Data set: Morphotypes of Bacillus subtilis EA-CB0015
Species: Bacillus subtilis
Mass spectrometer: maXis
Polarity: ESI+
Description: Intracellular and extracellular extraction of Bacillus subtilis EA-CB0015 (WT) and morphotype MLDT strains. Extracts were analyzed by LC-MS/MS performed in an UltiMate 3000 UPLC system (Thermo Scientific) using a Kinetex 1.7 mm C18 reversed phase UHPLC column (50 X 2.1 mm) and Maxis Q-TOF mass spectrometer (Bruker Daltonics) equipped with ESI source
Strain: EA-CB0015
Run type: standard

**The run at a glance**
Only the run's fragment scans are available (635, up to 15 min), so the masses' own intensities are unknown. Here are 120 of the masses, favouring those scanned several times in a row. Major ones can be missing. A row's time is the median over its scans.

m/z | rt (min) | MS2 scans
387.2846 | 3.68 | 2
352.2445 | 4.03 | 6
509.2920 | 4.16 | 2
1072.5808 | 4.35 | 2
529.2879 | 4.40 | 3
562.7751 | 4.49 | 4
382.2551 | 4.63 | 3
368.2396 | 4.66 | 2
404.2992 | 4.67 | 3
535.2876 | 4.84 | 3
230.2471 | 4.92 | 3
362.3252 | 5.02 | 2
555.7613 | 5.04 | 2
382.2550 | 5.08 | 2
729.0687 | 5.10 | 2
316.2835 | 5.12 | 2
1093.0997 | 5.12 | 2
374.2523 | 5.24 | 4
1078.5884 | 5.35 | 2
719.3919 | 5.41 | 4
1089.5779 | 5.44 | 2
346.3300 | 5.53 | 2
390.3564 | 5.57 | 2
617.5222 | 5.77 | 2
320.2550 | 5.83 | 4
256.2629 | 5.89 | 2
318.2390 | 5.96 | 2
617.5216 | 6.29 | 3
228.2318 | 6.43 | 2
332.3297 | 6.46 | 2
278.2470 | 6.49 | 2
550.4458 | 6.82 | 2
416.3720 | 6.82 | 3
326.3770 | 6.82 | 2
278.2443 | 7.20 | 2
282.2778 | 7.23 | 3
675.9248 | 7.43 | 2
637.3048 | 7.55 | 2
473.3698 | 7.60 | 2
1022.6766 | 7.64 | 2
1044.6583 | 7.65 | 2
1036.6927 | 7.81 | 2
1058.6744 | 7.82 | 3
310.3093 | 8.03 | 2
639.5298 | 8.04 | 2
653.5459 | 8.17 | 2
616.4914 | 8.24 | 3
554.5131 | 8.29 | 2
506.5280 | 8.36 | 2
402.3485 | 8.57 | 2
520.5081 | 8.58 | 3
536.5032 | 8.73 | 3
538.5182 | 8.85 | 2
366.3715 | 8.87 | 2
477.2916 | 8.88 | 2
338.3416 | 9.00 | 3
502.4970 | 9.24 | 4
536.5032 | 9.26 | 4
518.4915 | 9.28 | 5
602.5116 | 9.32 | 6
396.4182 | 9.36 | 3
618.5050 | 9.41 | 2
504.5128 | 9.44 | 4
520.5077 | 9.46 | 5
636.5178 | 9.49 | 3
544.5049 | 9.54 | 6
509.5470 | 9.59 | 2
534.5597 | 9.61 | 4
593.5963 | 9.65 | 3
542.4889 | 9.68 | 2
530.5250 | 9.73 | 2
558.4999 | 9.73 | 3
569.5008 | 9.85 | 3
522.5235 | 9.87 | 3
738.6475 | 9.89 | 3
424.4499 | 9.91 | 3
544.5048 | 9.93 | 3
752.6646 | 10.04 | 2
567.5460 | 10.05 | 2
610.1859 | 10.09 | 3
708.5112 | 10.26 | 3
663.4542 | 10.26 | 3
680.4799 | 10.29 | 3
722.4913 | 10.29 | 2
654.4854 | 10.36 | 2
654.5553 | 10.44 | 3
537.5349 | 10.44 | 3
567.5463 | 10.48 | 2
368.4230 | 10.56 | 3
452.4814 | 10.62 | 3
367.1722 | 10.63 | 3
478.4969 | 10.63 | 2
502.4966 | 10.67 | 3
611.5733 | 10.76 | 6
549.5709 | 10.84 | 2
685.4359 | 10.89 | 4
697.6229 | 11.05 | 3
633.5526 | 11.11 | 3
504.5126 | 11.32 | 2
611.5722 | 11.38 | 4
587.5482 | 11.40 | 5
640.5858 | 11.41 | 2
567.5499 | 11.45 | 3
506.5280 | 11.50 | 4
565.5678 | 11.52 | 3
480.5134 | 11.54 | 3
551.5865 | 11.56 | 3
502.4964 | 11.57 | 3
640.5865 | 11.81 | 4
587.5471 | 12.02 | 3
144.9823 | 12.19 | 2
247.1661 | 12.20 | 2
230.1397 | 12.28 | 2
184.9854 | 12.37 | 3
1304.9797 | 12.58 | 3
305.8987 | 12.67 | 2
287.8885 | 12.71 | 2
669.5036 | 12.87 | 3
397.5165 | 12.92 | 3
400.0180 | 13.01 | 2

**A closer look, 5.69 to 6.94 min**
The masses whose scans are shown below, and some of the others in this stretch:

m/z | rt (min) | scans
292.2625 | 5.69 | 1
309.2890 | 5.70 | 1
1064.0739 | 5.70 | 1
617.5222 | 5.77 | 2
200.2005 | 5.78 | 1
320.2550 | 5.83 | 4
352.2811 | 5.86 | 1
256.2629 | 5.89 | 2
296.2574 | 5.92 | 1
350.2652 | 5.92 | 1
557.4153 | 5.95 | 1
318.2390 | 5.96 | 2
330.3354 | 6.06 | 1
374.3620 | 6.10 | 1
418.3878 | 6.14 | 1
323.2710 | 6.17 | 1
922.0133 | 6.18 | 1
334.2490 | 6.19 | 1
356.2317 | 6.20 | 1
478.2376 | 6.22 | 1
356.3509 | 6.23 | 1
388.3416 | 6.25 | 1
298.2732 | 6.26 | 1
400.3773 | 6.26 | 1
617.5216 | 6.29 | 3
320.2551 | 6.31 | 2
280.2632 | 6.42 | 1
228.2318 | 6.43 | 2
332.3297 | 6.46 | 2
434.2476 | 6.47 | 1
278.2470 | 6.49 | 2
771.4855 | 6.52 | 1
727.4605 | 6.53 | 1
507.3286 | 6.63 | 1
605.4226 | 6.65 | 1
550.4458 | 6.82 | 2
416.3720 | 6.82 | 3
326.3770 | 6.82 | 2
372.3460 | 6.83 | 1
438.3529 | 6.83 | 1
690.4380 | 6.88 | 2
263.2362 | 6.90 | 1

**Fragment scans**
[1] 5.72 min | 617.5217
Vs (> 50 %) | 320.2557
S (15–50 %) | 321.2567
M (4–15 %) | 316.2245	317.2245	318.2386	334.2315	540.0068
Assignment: Ion formula C36H70N2NaO4+; adduct and structure open.
Assigned peaks: 316.2245 = C18H31NNaO2+ | 318.2386 = C18H33NNaO2+ | 320.2557 = C18H35NNaO2+

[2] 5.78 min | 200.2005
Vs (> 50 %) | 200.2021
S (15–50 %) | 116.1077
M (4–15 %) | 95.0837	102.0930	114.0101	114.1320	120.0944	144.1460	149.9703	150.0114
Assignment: Ion C12H26NO+, likely [M+H]+ of C12H25NO; structure open.

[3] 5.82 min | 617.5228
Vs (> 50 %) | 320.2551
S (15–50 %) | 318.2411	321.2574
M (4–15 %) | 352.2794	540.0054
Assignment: Ion formula C36H70N2NaO4+; adduct and structure open.
Assigned peaks: 320.2551 = C18H35NNaO2+

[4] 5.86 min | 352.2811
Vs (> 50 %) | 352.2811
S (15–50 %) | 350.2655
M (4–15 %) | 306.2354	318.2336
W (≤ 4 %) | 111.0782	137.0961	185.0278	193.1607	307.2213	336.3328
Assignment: No confident formula. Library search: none.

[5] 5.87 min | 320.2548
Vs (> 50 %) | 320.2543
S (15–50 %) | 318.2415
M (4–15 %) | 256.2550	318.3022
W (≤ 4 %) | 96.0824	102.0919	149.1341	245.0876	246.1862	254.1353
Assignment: By mass alone: 96.0824 C6H10N+. No confident formula. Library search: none.

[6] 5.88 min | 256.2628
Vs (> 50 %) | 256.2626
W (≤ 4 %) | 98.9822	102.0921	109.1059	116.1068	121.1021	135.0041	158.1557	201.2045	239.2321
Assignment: Ion C16H34NO+, likely [M+H]+ of C16H33NO; structure open.

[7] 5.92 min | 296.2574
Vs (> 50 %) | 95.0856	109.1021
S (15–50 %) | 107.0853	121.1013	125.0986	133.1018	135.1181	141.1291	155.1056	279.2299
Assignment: Ion formula probably C18H34NO2+.
Assigned peaks: 95.0856 = C7H11+ | 107.0853 = C8H11+ | 109.1021 = C8H13+ | 121.1013 = C9H13+ | 133.1018 = C10H13+ | 135.1181 = C10H15+ | 141.1291 = C9H17O+

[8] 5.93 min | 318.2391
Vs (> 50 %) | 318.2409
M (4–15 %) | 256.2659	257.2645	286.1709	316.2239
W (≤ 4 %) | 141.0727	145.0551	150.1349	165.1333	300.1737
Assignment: Ion formula probably C18H33NNaO2+. This ion alone may not settle the call.

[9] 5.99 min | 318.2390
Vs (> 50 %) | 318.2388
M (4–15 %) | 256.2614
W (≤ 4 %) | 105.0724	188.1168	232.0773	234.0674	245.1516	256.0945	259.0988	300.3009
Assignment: Ion formula probably C18H33NNaO2+. This ion alone may not settle the call.

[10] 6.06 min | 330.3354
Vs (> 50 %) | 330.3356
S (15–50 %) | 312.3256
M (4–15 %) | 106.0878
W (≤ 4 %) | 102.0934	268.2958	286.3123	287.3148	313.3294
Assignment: Ion formula C20H44NO2+; adduct and structure open. Class: Fatty Acyls.
Assigned peaks: 286.3123 = C18H40NO+ (C2H4O lost) | 312.3256 = C20H42NO+ (H2O lost) | 330.3356 = precursor

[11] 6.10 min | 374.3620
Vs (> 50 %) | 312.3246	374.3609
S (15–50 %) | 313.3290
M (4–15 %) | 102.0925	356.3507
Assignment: [M+H]+ of C22H47NO3; probably 2-[hexadecyl-[2-(2-hydroxyethoxy)ethyl]amino]ethanol, CCCCCCCCCCCCCCCCN(CCO)CCOCCO or a near isomer.
Assigned peaks: 102.0925 = C5H12NO+ | 312.3246 = C20H42NO+ (C2H6O2 lost) | 356.3507 = C22H46NO2+ (H2O lost) | 374.3609 = precursor

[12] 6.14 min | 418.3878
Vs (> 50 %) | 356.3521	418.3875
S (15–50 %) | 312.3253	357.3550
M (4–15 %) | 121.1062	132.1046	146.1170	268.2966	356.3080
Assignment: [M+H]+ of C24H51NO4; a weak lead is CCCCCCCCCCCCCCCCN(CCOCCO)CCOCCO or something close to it. Class: Organonitrogen compounds.
Assigned peaks: 146.1170 = C7H16NO2+ | 312.3253 = C20H42NO+ | 356.3521 = C22H46NO2+ (C2H6O2 lost) | 418.3875 = precursor

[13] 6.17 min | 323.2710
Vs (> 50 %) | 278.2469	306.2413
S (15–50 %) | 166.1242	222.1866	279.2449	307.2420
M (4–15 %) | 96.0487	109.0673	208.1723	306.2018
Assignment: By mass alone: 166.1242 C10H16NO+. No confident formula. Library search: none.

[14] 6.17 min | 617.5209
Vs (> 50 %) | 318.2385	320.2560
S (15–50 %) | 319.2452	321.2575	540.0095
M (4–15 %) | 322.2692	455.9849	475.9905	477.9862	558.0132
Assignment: Ion formula probably C36H70N2NaO4+.
Assigned peaks: 318.2385 = C18H33NNaO2+ | 319.2452 = C24H31+ | 320.2560 = C18H35NNaO2+

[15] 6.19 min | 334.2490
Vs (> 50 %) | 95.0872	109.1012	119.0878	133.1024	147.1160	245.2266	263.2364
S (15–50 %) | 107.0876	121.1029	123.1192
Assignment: By mass alone: 133.1024 C10H13+, 121.1029 C9H13+, 95.0872 C7H11+. Formula candidates: C19H32N3O2+ 0.27. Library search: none.

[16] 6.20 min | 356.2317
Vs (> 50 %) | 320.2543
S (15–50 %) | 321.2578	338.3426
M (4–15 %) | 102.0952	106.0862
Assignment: Losses from the precursor: HCl to 320.2543. By mass alone: 106.0862 C4H12NO2+. No confident formula. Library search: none.

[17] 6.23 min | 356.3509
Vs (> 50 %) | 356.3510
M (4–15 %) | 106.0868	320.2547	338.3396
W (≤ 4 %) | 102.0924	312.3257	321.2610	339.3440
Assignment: Ion formula probably C22H46NO2+.
Assigned peaks: 102.0924 = C5H12NO+ | 106.0868 = C4H12NO2+ | 312.3257 = C20H42NO+ (C2H4O lost) | 338.3396 = C22H44NO+ (H2O lost) | 356.3510 = precursor
Possible structures for C22H45NO2 [M+H]+ (probability): n-oleyldiethanolamine, CCCCCCCCC=CCCCCCCCCN(CCO)CCO 13% | 6-(hexadecylamino)hexanoic acid, CCCCCCCCCCCCCCCCNCCCCCC(=O)O 7% | N-butyl-12-hydroxyoctadecanamide, CCCCCCC(O)CCCCCCCCCCC(=O)NCCCC 5% | other 75%

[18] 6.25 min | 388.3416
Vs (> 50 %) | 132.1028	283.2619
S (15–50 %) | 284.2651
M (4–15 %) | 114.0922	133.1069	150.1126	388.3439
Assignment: [M+H]+ of C22H45NO4; probably 2-[bis(2-hydroxyethyl)amino]ethyl hexadecanoate, CCCCCCCCCCCCCCCC(=O)OCCN(CCO)CCO or a near isomer. Class: Fatty Acyls.
Assigned peaks: 114.0922 = C6H12NO+ | 132.1028 = C6H14NO2+ | 150.1126 = C6H16NO3+ | 283.2619 = C18H35O2+ | 388.3439 = precursor

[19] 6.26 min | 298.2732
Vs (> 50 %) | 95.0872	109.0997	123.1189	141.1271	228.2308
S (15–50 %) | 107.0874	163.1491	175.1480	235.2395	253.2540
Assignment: Ion formula C18H36NO2+; adduct and structure open.

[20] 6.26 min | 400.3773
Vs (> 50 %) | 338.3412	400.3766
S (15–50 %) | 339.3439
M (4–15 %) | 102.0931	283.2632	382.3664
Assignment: [M+H]+ of C24H49NO3; probably CCCCCCCCC=CCCCCCCCCN(CCO)CCOCCO or a near isomer.
Assigned peaks: 283.2632 = C18H35O2+ | 338.3412 = C22H44NO+ (C2H6O2 lost) | 382.3664 = C24H48NO2+ (H2O lost) | 400.3766 = precursor

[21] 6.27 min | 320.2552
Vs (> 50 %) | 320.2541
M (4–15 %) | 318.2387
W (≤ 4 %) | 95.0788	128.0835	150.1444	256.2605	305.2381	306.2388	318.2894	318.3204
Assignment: Ion formula C18H35NNaO2+; adduct and structure open. This ion alone may not settle the call.

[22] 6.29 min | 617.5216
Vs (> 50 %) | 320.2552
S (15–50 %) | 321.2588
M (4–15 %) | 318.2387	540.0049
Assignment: Ion formula C36H70N2NaO4+; adduct and structure open.
Assigned peaks: 318.2387 = C18H33NNaO2+ | 320.2552 = C18H35NNaO2+

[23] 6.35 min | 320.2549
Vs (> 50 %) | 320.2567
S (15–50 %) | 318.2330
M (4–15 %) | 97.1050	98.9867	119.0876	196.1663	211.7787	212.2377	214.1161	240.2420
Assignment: Ion formula probably C18H35NNaO2+. This ion alone may not settle the call.

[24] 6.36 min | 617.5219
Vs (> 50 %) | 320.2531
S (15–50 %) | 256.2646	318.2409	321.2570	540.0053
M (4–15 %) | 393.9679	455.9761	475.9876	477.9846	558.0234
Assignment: Ion formula probably C36H70N2NaO4+.
Assigned peaks: 256.2646 = C16H34NO+

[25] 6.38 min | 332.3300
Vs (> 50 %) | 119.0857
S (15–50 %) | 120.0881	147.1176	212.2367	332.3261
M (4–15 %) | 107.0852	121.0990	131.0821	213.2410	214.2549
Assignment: Ion formula probably C23H42N+.
Assigned peaks: 107.0852 = C8H11+ | 119.0857 = C9H11+ | 147.1176 = C11H15+ | 212.2367 = C14H30N+ | 214.2549 = C14H32N+
Possible structures for C23H42N [M]+ (probability): dodecyl-[(4-ethylphenyl)methyl]-dimethylazanium, CCCCCCCCCCCC[N+](C)(C)Cc1ccc(CC)cc1 10% | other 90%

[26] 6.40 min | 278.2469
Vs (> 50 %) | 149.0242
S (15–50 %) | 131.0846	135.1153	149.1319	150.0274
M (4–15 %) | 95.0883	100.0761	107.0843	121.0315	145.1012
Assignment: Ion formula probably C18H32NO+. Much of the strong signal is not assigned to this ion.

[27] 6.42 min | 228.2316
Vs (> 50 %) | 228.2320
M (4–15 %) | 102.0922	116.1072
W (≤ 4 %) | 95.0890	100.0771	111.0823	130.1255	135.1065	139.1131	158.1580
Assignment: [M+H]+ of C14H29NO; a weak lead is NN-Dimethyllauramide, CCCCCCCCCCCC(=O)N(C)C or something close to it. Class: Fatty Acyls.
Assigned peaks: 100.0771 = C5H10NO+ | 102.0922 = C5H12NO+ | 116.1072 = C6H14NO+ | 228.2320 = precursor

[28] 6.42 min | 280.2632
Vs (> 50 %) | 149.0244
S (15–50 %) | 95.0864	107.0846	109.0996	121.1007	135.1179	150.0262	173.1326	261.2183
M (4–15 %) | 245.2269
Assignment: Ion formula probably C18H34NO+. Much of the strong signal is not assigned to this ion.

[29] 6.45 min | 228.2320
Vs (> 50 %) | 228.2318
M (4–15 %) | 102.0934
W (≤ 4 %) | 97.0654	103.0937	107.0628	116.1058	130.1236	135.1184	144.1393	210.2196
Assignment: Ion formula probably C14H30NO+.

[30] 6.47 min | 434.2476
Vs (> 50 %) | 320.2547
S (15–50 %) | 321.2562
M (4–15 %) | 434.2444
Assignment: Formula candidates: C21H41NO4PS+ 0.09. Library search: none.

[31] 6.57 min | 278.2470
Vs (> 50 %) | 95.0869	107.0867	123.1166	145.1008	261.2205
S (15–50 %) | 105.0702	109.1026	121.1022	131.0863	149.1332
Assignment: Ion C18H32NO+, likely [M+H]+ of C18H31NO; structure open.
Assigned peaks: 95.0869 = C7H11+ | 105.0702 = C8H9+ | 107.0867 = C8H11+ | 109.1026 = C8H13+ | 121.1022 = C9H13+ | 123.1166 = C9H15+ | 131.0863 = C10H11+ | 145.1008 = C11H13+ | 149.1332 = C11H17+ | 261.2205 = C18H29O+ (NH3 lost)

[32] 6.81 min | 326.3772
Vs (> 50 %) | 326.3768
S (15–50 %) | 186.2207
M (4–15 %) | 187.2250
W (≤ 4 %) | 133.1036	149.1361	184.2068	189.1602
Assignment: [M]+ of C22H48N; a weak lead is Didecyl-dimethylammonium, CCCCCCCCCC[N+](C)(C)CCCCCCCCCC or something close to it. Class: Organonitrogen compounds.
Assigned peaks: 184.2068 = C12H26N+ | 186.2207 = C12H28N+ | 326.3768 = precursor

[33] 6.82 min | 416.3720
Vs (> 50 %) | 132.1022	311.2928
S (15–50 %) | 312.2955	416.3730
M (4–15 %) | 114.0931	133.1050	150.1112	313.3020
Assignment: [M+H]+ of C24H49NO4; a weak lead is CCCCCCCCCCCCCCCCCC(=O)OCCN(CCO)CCO or something close to it. Class: Fatty Acyls.
Assigned peaks: 114.0931 = C6H12NO+ | 132.1022 = C6H14NO2+ | 311.2928 = C20H39O2+ | 416.3730 = precursor

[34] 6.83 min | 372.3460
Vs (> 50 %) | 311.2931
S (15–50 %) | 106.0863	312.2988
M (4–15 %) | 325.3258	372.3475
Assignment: Ion C22H46NO3+, likely [M+H]+ of C22H45NO3; structure open. This scan alone may not settle the call.
Assigned peaks: 106.0863 = C4H12NO2+ | 311.2931 = C20H39O2+ (C2H7NO lost) | 372.3475 = precursor
Possible structures for C22H45NO3 [M+H]+ (probability): N,N-bis(2-hydroxyethyl)octadecanamide, CCCCCCCCCCCCCCCCCC(=O)N(CCO)CCO 5% | 2-(2-aminoethoxy)ethyl octadecanoate, CCCCCCCCCCCCCCCCCC(=O)OCCOCCN 5% | 2-(2-hydroxyethylamino)ethyl octadecanoate, CCCCCCCCCCCCCCCCCC(=O)OCCNCCO 3% | other 87%

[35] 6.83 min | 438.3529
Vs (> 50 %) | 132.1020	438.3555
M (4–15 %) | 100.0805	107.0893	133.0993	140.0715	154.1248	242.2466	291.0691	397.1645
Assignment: Elutes with scan 33, and the two masses fit one molecule, C24H49NO4, as [M+H]+ there and [M+Na]+ here. [M+Na]+ of C24H49NO4; a weak lead is CCCCCCCCCCCCCCCCCC(=O)OCCN(CCO)CCO or something close to it. Class: Fatty Acyls. This ion alone may not settle the call.
Assigned peaks: 132.1020 = C6H14NO2+ | 140.0715 = C7H10NO2+ | 242.2466 = C15H32NO+ | 438.3555 = precursor

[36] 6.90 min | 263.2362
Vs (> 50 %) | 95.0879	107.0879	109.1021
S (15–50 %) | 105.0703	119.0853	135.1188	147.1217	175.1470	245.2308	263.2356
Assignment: Ion formula C18H31O+; adduct and structure open. Much of the strong signal is not assigned to this ion.

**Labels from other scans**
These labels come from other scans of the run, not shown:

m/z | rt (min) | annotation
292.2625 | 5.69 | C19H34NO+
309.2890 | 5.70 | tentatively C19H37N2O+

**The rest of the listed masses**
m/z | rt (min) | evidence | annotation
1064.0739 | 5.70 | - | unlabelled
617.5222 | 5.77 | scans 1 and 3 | C36H70N2NaO4+
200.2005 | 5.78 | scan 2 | probably C12H25NO [M+H]+
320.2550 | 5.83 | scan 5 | unlabelled
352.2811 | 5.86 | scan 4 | unlabelled
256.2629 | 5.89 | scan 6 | probably C16H33NO [M+H]+
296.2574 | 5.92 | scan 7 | tentatively C18H34NO2+
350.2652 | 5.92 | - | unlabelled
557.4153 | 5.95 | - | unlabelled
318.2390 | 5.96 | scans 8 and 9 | tentatively C18H33NNaO2+
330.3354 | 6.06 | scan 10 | C20H44NO2+
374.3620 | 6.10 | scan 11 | likely 2-[hexadecyl-[2-(2-hydroxyethoxy)ethyl]amino]ethanol or an isomer, C22H47NO3 [M+H]+, usually a lab contaminant
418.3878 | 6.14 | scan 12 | tentatively CCCCCCCCCCCCCCCCN(CCOCCO)CCOCCO or an isomer, C24H51NO4 [M+H]+, usually a lab contaminant
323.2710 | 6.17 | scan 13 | unlabelled
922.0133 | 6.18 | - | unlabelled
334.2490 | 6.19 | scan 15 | unlabelled
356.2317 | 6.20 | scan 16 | unlabelled
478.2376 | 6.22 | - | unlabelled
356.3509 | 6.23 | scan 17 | tentatively C22H46NO2+
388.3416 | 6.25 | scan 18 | likely 2-[bis(2-hydroxyethyl)amino]ethyl hexadecanoate or an isomer, C22H45NO4 [M+H]+, usually a lab contaminant
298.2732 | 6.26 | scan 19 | probably C18H36NO2+
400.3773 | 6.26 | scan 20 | likely CCCCCCCCC=CCCCCCCCCN(CCO)CCOCCO or an isomer, C24H49NO3 [M+H]+, usually a lab contaminant
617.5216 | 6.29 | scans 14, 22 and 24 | tentatively C36H70N2NaO4+
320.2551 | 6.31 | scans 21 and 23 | probably C18H35NNaO2+
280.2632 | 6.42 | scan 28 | tentatively C18H34NO+ (the spectrum may be mixed)
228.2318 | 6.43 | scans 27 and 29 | tentatively NN-Dimethyllauramide or an isomer, C14H29NO [M+H]+, usually a lab contaminant
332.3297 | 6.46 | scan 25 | tentatively C23H42N+
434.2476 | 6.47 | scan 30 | unlabelled
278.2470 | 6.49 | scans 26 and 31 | probably C18H31NO [M+H]+
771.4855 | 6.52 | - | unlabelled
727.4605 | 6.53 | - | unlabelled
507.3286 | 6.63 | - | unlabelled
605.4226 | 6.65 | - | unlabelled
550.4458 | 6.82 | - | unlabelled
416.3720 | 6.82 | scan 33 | tentatively CCCCCCCCCCCCCCCCCC(=O)OCCN(CCO)CCO or an isomer, C24H49NO4 [M+H]+, usually a lab contaminant
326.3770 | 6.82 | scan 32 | tentatively Didecyl-dimethylammonium or an isomer, C22H48N [M]+, usually a lab contaminant
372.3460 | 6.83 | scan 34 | probably C22H45NO3 [M+H]+
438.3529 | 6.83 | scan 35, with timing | probably [M+Na]+ of the molecule that gives 416.3720 (tentatively CCCCCCCCCCCCCCCCCC(=O)OCCN(CCO)CCO or an isomer), usually a lab contaminant
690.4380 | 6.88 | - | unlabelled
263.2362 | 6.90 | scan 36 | probably C18H31O+ (the spectrum may be mixed)

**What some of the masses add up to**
- At 6.82 min, 2 masses probably come from one molecule, tentatively CCCCCCCCCCCCCCCCCC(=O)OCCN(CCO)CCO or an isomer (C24H49NO4), usually a lab contaminant: 416.3720 [M+H]+ and 438.3529 [M+Na]+.